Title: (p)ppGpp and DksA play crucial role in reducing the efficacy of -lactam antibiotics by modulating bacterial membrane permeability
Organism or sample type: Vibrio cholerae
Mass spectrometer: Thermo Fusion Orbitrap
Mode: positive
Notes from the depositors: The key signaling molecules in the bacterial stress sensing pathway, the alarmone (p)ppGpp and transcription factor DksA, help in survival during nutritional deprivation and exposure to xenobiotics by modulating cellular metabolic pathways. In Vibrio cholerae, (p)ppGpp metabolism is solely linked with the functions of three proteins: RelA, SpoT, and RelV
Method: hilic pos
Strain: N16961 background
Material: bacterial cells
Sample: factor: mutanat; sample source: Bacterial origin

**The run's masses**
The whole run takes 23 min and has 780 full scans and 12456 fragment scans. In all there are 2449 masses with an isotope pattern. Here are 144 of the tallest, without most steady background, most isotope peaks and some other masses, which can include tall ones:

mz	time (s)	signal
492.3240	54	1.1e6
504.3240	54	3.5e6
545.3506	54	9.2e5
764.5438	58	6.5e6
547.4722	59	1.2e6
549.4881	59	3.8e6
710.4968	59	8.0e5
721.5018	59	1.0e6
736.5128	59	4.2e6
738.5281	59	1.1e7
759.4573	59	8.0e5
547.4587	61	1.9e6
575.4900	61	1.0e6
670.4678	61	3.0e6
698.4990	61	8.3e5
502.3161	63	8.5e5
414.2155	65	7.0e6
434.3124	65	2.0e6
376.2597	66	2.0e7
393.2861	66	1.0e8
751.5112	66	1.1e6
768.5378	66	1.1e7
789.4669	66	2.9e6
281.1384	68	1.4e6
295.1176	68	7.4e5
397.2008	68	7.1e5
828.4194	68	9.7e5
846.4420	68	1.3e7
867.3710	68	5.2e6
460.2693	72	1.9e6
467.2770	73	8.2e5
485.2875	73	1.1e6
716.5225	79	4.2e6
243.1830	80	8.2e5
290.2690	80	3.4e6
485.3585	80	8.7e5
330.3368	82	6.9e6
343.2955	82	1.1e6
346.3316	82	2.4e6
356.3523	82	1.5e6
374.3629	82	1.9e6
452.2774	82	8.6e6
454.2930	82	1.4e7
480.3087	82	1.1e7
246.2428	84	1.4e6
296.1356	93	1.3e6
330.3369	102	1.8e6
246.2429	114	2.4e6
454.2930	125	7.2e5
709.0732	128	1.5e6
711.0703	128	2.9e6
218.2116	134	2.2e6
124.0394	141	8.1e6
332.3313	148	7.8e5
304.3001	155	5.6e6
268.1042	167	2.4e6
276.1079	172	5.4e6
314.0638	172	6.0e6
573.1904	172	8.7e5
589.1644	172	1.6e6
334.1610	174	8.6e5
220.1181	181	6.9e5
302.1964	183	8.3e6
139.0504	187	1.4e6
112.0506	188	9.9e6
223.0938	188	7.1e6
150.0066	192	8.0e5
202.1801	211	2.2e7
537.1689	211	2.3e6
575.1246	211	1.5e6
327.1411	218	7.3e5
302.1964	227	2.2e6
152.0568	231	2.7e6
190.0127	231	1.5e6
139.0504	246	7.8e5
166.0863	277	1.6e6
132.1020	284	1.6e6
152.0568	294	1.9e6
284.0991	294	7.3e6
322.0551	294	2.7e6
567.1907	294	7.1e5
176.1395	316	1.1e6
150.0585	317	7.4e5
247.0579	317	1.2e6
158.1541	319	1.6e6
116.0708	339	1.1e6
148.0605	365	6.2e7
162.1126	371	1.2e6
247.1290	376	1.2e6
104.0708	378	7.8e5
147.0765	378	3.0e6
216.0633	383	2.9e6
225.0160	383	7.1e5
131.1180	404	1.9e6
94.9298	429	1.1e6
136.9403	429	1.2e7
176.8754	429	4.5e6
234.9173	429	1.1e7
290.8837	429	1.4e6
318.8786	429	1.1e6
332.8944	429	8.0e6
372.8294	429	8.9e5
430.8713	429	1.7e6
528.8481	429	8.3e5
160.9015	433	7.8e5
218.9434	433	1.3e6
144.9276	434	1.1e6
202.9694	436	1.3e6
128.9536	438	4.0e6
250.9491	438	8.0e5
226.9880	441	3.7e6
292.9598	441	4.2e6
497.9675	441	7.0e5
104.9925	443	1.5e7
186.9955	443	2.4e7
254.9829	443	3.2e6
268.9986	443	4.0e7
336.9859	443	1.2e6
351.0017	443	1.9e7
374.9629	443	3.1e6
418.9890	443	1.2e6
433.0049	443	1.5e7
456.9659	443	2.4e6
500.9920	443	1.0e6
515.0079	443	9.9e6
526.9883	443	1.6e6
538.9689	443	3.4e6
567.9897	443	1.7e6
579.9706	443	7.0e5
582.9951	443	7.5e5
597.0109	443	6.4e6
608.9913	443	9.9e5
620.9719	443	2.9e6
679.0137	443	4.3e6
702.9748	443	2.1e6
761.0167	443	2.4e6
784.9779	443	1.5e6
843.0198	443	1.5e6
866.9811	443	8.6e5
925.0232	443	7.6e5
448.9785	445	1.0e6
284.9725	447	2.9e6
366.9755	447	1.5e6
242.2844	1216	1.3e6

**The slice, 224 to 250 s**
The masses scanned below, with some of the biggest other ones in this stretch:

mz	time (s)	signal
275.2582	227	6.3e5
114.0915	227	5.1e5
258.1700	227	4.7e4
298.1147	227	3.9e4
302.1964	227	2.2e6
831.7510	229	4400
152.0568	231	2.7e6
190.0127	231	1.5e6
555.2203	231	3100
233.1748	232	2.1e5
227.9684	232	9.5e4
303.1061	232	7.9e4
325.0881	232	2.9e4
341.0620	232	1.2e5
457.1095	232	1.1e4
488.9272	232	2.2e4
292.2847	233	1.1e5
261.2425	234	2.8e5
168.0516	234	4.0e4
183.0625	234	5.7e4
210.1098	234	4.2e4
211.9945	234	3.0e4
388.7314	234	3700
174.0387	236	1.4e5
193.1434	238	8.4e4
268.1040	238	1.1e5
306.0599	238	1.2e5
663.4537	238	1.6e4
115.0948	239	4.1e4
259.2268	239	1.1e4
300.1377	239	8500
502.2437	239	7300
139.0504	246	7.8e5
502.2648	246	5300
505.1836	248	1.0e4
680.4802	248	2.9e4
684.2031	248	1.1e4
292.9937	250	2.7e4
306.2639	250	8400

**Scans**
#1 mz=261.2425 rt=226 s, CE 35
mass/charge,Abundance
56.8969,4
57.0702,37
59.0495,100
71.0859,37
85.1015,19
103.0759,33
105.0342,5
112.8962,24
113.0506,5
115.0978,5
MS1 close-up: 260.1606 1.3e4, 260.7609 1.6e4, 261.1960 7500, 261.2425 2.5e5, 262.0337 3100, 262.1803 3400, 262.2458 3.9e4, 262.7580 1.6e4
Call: Ion C15H33O3+, likely [M+H]+ of C15H32O3; structure open.
Assigned peaks: 57.0702 C4H9+; 59.0495 C3H7O+; 71.0859 C5H11+; 85.1015 C6H13+; 103.0759 C5H11O2+
Possible structures for C15H32O3 [M+H]+ (probability): 1-[2-(2-methoxyethoxy)ethoxy]decane, CCCCCCCCCCOCCOCCOC: 0.45; something else: 0.55

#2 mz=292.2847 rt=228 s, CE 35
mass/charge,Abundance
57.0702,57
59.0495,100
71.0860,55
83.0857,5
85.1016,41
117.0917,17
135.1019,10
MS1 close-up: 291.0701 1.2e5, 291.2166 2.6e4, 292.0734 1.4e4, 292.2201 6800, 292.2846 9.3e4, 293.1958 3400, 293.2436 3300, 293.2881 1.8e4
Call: Ion C16H38NO3+, likely [M+NH4]+ of C16H34O3; structure open.
Assigned peaks: 57.0702 C4H9+; 59.0495 C3H7O+; 71.0860 C5H11+; 83.0857 C6H11+; 85.1016 C6H13+; 117.0917 C6H13O2+; 135.1019 C6H15O3+

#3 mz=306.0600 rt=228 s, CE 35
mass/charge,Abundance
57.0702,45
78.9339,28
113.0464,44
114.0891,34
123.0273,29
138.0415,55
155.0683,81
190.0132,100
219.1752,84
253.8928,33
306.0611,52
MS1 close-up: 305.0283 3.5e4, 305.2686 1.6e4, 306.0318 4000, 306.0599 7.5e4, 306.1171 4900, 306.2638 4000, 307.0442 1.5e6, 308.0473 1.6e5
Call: Ion C10H13KN5O4+, likely [M+K]+ of C10H13N5O4; structure open. Class: Purine nucleosides. This ion alone may not settle the call.
Assigned peaks: 57.0702 C4H9+; 190.0132 C5H5KN5O+; 306.0611 C10H13KN5O4+ (precursor)

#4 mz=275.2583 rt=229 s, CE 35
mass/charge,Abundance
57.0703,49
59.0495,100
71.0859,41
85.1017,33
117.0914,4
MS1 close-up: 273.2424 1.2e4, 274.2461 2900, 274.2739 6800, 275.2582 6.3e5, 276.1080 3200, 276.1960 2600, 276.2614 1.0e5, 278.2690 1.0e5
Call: Ion C16H35O3+, likely [M+H]+ of C16H34O3; structure open.
Assigned peaks: 57.0703 C4H9+; 59.0495 C3H7O+; 71.0859 C5H11+; 85.1017 C6H13+; 117.0914 C6H13O2+
Possible structures for C16H34O3 [M+H]+ (probability): 1-(1-decoxypropan-2-yloxy)propan-2-ol, CCCCCCCCCCOCC(C)OCC(C)O: 0.11; CC(C)CCCC(C)CCOCC(C)OCC(C)O (in silico): 0.08; something else: 0.81

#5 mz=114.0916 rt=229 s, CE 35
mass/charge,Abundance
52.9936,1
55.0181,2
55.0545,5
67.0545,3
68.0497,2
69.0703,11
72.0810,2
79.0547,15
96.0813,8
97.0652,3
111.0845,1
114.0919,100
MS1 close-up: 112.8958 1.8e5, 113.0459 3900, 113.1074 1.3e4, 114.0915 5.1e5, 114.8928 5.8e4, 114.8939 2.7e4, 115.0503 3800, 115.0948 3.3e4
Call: Ion formula C6H12NO+; adduct and structure open.
Assigned peaks: 55.0181 C3H3O+; 55.0545 C4H7+; 67.0545 C5H7+; 68.0497 C4H6N+; 69.0703 C5H9+; 72.0810 C4H10N+; 79.0547 C6H7+; 96.0813 C6H10N+; 97.0652 C6H9O+; 114.0919 C6H12NO+ (precursor)

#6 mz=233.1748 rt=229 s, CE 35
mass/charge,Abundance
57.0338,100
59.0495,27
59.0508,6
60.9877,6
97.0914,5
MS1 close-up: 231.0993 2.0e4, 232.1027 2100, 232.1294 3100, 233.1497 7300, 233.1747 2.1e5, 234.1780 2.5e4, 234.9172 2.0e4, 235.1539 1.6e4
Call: Ion formula C12H25O4+; adduct and structure open.
Assigned peaks: 57.0338 C3H5O+; 59.0495 C3H7O+

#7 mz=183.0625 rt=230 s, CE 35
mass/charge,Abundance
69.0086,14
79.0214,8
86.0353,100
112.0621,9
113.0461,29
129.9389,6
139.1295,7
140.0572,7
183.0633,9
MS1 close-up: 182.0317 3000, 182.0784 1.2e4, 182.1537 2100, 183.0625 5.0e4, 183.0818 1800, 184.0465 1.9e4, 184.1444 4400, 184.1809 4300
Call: Ion C5H7N6O2+, likely [M+H]+ of C5H6N6O2; structure open.
Assigned peaks: 69.0086 C2HN2O+; 183.0633 C5H7N6O2+ (precursor)

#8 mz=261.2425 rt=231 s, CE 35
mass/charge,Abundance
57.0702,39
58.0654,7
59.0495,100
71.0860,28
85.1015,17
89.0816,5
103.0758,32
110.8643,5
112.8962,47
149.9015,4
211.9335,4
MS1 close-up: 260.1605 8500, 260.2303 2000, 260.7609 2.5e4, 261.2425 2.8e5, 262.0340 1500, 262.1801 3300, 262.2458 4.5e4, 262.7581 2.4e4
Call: Ion C15H33O3+, likely [M+H]+ of C15H32O3; structure open.
Assigned peaks: 57.0702 C4H9+; 59.0495 C3H7O+; 71.0860 C5H11+; 85.1015 C6H13+; 103.0758 C5H11O2+
Possible structures for C15H32O3 [M+H]+ (probability): 1-[2-(2-methoxyethoxy)ethoxy]decane, CCCCCCCCCCOCCOCCOC: 0.45; something else: 0.55

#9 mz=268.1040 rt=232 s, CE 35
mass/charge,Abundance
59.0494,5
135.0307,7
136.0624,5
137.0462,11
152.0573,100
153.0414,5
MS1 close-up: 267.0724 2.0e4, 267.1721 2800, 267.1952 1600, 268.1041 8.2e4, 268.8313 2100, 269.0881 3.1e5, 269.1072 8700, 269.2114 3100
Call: Appears at about the same time as scan 3, and the two masses fit one molecule, C10H13N5O4, as [M+K]+ there and [M+H]+ here. 2'-Deoxyguanosine, C10H13N5O4, [M+H]+, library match (level 2). SMILES N=c1nc(O)c2ncn(C3CC(O)C(CO)O3)c2[nH]1. Belongs to Nucleosides, nucleotides, and analogues > Purine nucleosides.
Assigned peaks: 135.0307 C5H3N4O+; 152.0573 C5H6N5O+ from *n1cnc2c(O)nc(=N)[nH]c21; 153.0414 C5H5N4O2+

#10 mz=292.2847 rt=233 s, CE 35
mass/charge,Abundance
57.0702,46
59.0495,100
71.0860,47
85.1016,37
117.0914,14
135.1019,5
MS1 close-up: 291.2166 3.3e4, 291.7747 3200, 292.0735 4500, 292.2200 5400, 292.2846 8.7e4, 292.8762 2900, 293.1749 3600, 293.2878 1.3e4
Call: Ion C16H38NO3+, likely [M+NH4]+ of C16H34O3; structure open.
Assigned peaks: 57.0702 C4H9+; 59.0495 C3H7O+; 71.0860 C5H11+; 85.1016 C6H13+; 117.0914 C6H13O2+; 135.1019 C6H15O3+

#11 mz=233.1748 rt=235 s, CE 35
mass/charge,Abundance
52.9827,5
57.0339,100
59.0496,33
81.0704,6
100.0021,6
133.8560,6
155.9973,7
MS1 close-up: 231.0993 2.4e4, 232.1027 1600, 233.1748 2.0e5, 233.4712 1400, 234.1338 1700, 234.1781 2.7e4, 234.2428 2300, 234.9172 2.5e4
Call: Ion formula C12H25O4+; adduct and structure open.
Assigned peaks: 57.0339 C3H5O+; 59.0496 C3H7O+; 81.0704 C6H9+
Possible structures (probability): C=CCOCC(C)OCC(C)OCC(C)O as [M+H]+: 0.05; Tetrapropylene glycol, CC(O)COC(C)COC(C)COC(C)CO as [M+H-H2O]+: 0.05; something else: 0.90

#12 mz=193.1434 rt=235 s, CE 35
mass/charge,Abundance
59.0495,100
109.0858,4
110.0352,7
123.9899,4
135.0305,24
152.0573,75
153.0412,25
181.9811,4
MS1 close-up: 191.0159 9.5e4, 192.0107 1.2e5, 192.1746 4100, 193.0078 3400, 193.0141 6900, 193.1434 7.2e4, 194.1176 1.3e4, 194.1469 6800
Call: Ion C9H21O4+, likely [M+H]+ of C9H20O4; structure open. Much of the strong signal is not assigned to this ion.

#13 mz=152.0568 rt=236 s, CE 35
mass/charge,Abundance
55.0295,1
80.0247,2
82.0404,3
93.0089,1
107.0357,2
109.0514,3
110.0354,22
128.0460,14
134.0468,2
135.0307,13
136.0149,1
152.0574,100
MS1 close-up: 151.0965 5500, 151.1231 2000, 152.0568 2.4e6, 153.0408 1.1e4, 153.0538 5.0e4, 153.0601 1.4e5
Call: C5H5N5O, seen as [M+H]+. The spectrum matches guanine, Nc1nc2nc[nH]c2c(=O)[nH]1 (MSI level 2). Class: Organoheterocyclic compounds / Imidazopyrimidines.
Assigned peaks: 109.0514 C4H5N4+; 110.0354 C4H4N3O+; 134.0468 C5H4N5+; 135.0307 C5H3N4O+; 152.0574 C5H6N5O+ (precursor)

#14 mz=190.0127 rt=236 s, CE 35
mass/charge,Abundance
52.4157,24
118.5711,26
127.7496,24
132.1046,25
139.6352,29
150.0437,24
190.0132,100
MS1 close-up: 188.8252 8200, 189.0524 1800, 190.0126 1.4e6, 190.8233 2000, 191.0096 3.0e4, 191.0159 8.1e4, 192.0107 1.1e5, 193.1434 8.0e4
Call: Elutes with scan 13, and together they fit one molecule, C5H5N5O, as [M+H]+ there and [M+K]+ here. The ion is then C5H5KN5O+.

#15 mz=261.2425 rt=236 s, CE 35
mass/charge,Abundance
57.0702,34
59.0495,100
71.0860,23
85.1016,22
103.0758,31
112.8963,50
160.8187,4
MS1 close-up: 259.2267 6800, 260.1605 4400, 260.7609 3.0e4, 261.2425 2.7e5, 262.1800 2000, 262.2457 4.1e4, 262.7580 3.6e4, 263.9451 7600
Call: Ion C15H33O3+, likely [M+H]+ of C15H32O3; structure open. Class: Organooxygen compounds.
Assigned peaks: 57.0702 C4H9+; 59.0495 C3H7O+; 71.0860 C5H11+; 85.1016 C6H13+; 103.0758 C5H11O2+
Possible structures for C15H32O3 [M+H]+ (probability): 1-[2-(2-methoxyethoxy)ethoxy]decane, CCCCCCCCCCOCCOCCOC: 0.45; something else: 0.55

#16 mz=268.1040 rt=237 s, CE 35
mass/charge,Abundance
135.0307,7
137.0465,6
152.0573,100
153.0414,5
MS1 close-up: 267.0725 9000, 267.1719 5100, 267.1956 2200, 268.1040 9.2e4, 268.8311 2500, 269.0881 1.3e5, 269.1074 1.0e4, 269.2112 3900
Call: Appears at about the same time as scan 3, and the two masses fit one molecule, C10H13N5O4, as [M+K]+ there and [M+H]+ here. Neutral formula C10H13N5O4 ([M+H]+); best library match 2'-Deoxyguanosine, SMILES c1(=N)nc(O)c2ncn(C3CC(O)C(CO)O3)c2[nH]1. Compound class: Purine nucleosides.
Assigned peaks: 135.0307 C5H3N4O+; 152.0573 C5H6N5O+ from *n1cnc2c(O)nc(=N)[nH]c21; 153.0414 C5H5N4O2+

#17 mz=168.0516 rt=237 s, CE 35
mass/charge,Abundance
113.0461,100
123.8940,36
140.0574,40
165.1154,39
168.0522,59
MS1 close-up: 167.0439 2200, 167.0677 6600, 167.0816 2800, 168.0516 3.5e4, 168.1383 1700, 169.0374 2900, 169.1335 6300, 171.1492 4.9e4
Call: Ion C5H6N5O2+, likely [M+H]+ of C5H5N5O2; structure open.
Possible structures for C5H5N5O2 [M+H]+ (probability): Nc1c(=O)ncn2c(=O)[nH][nH]c12: 0.28; 8-Hydroxy-guanine, Nc1nc(=O)c2[nH]c(=O)[nH]c2[nH]1: 0.06; 3-hydroxy-6-imino-7,9-dihydropurin-8-one, N=c1ncn(O)c2[nH]c(=O)[nH]c12: 0.04; something else: 0.62

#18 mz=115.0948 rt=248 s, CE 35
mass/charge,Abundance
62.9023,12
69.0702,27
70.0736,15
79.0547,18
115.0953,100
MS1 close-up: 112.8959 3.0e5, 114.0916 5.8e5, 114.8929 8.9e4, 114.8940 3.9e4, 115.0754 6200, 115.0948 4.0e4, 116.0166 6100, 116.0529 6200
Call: Ion formula C6H12NO+; adduct and structure open. The selected precursor is its M+1 isotope peak. The spectrum may be mixed.

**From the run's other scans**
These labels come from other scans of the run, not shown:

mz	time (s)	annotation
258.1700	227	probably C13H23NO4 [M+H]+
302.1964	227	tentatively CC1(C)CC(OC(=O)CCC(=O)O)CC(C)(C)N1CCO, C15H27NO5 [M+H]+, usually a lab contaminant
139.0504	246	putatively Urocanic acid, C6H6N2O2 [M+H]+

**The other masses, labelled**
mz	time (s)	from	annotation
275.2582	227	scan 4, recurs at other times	probably C16H34O3 [M+H]+ (perhaps background, or a peak's tail)
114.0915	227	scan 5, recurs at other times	C6H12NO+ (perhaps background, or a peak's tail)
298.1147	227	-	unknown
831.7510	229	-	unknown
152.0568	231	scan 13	putatively guanine, C5H5N5O [M+H]+
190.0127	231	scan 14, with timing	probably [M+K]+ of the molecule that gives 152.0568 (putatively guanine)
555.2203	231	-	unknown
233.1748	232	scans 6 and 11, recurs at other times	C12H25O4+ (perhaps background, or a peak's tail)
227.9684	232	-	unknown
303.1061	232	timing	probably [2M+H]+ of the molecule that gives 152.0568 (putatively guanine)
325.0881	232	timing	probably [2M+Na]+ of the molecule that gives 152.0568 (putatively guanine)
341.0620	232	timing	probably [2M+K]+ of the molecule that gives 152.0568 (putatively guanine)
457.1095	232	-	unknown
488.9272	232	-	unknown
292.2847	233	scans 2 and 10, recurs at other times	probably C16H34O3 [M+NH4]+ (perhaps background, or a peak's tail)
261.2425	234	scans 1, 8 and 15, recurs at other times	probably C15H32O3 [M+H]+ (perhaps background, or a peak's tail)
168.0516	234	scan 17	probably C5H5N5O2 [M+H]+
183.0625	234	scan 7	probably C5H6N6O2 [M+H]+
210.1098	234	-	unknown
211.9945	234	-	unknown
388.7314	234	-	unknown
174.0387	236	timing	probably [M+Na]+ of the molecule that gives 152.0568 (putatively guanine)
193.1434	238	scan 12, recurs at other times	probably C9H20O4 [M+H]+ (the spectrum may be mixed) (perhaps background, or a peak's tail)
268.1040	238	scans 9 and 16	putatively 2'-Deoxyguanosine, C10H13N5O4 [M+H]+
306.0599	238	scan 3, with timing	probably [M+K]+ of the molecule that gives 268.1040 (putatively 2'-Deoxyguanosine)
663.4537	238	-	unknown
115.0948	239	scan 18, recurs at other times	perhaps an isotope peak of C6H12NO+ (perhaps background, or a peak's tail)
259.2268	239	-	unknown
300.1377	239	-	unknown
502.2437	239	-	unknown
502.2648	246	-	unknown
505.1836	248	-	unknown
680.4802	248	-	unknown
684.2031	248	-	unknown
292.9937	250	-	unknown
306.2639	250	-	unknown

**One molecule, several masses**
- At 231 s, 6 masses probably come from one molecule, putatively guanine (C5H5N5O): 152.0568 [M+H]+, 174.0387 [M+Na]+, 190.0127 [M+K]+, 303.1061 [2M+H]+, 325.0881 [2M+Na]+ and 341.0620 [2M+K]+.
- At 238 s, 2 masses probably come from one molecule, putatively 2'-Deoxyguanosine (C10H13N5O4): 268.1040 [M+H]+ and 306.0599 [M+K]+.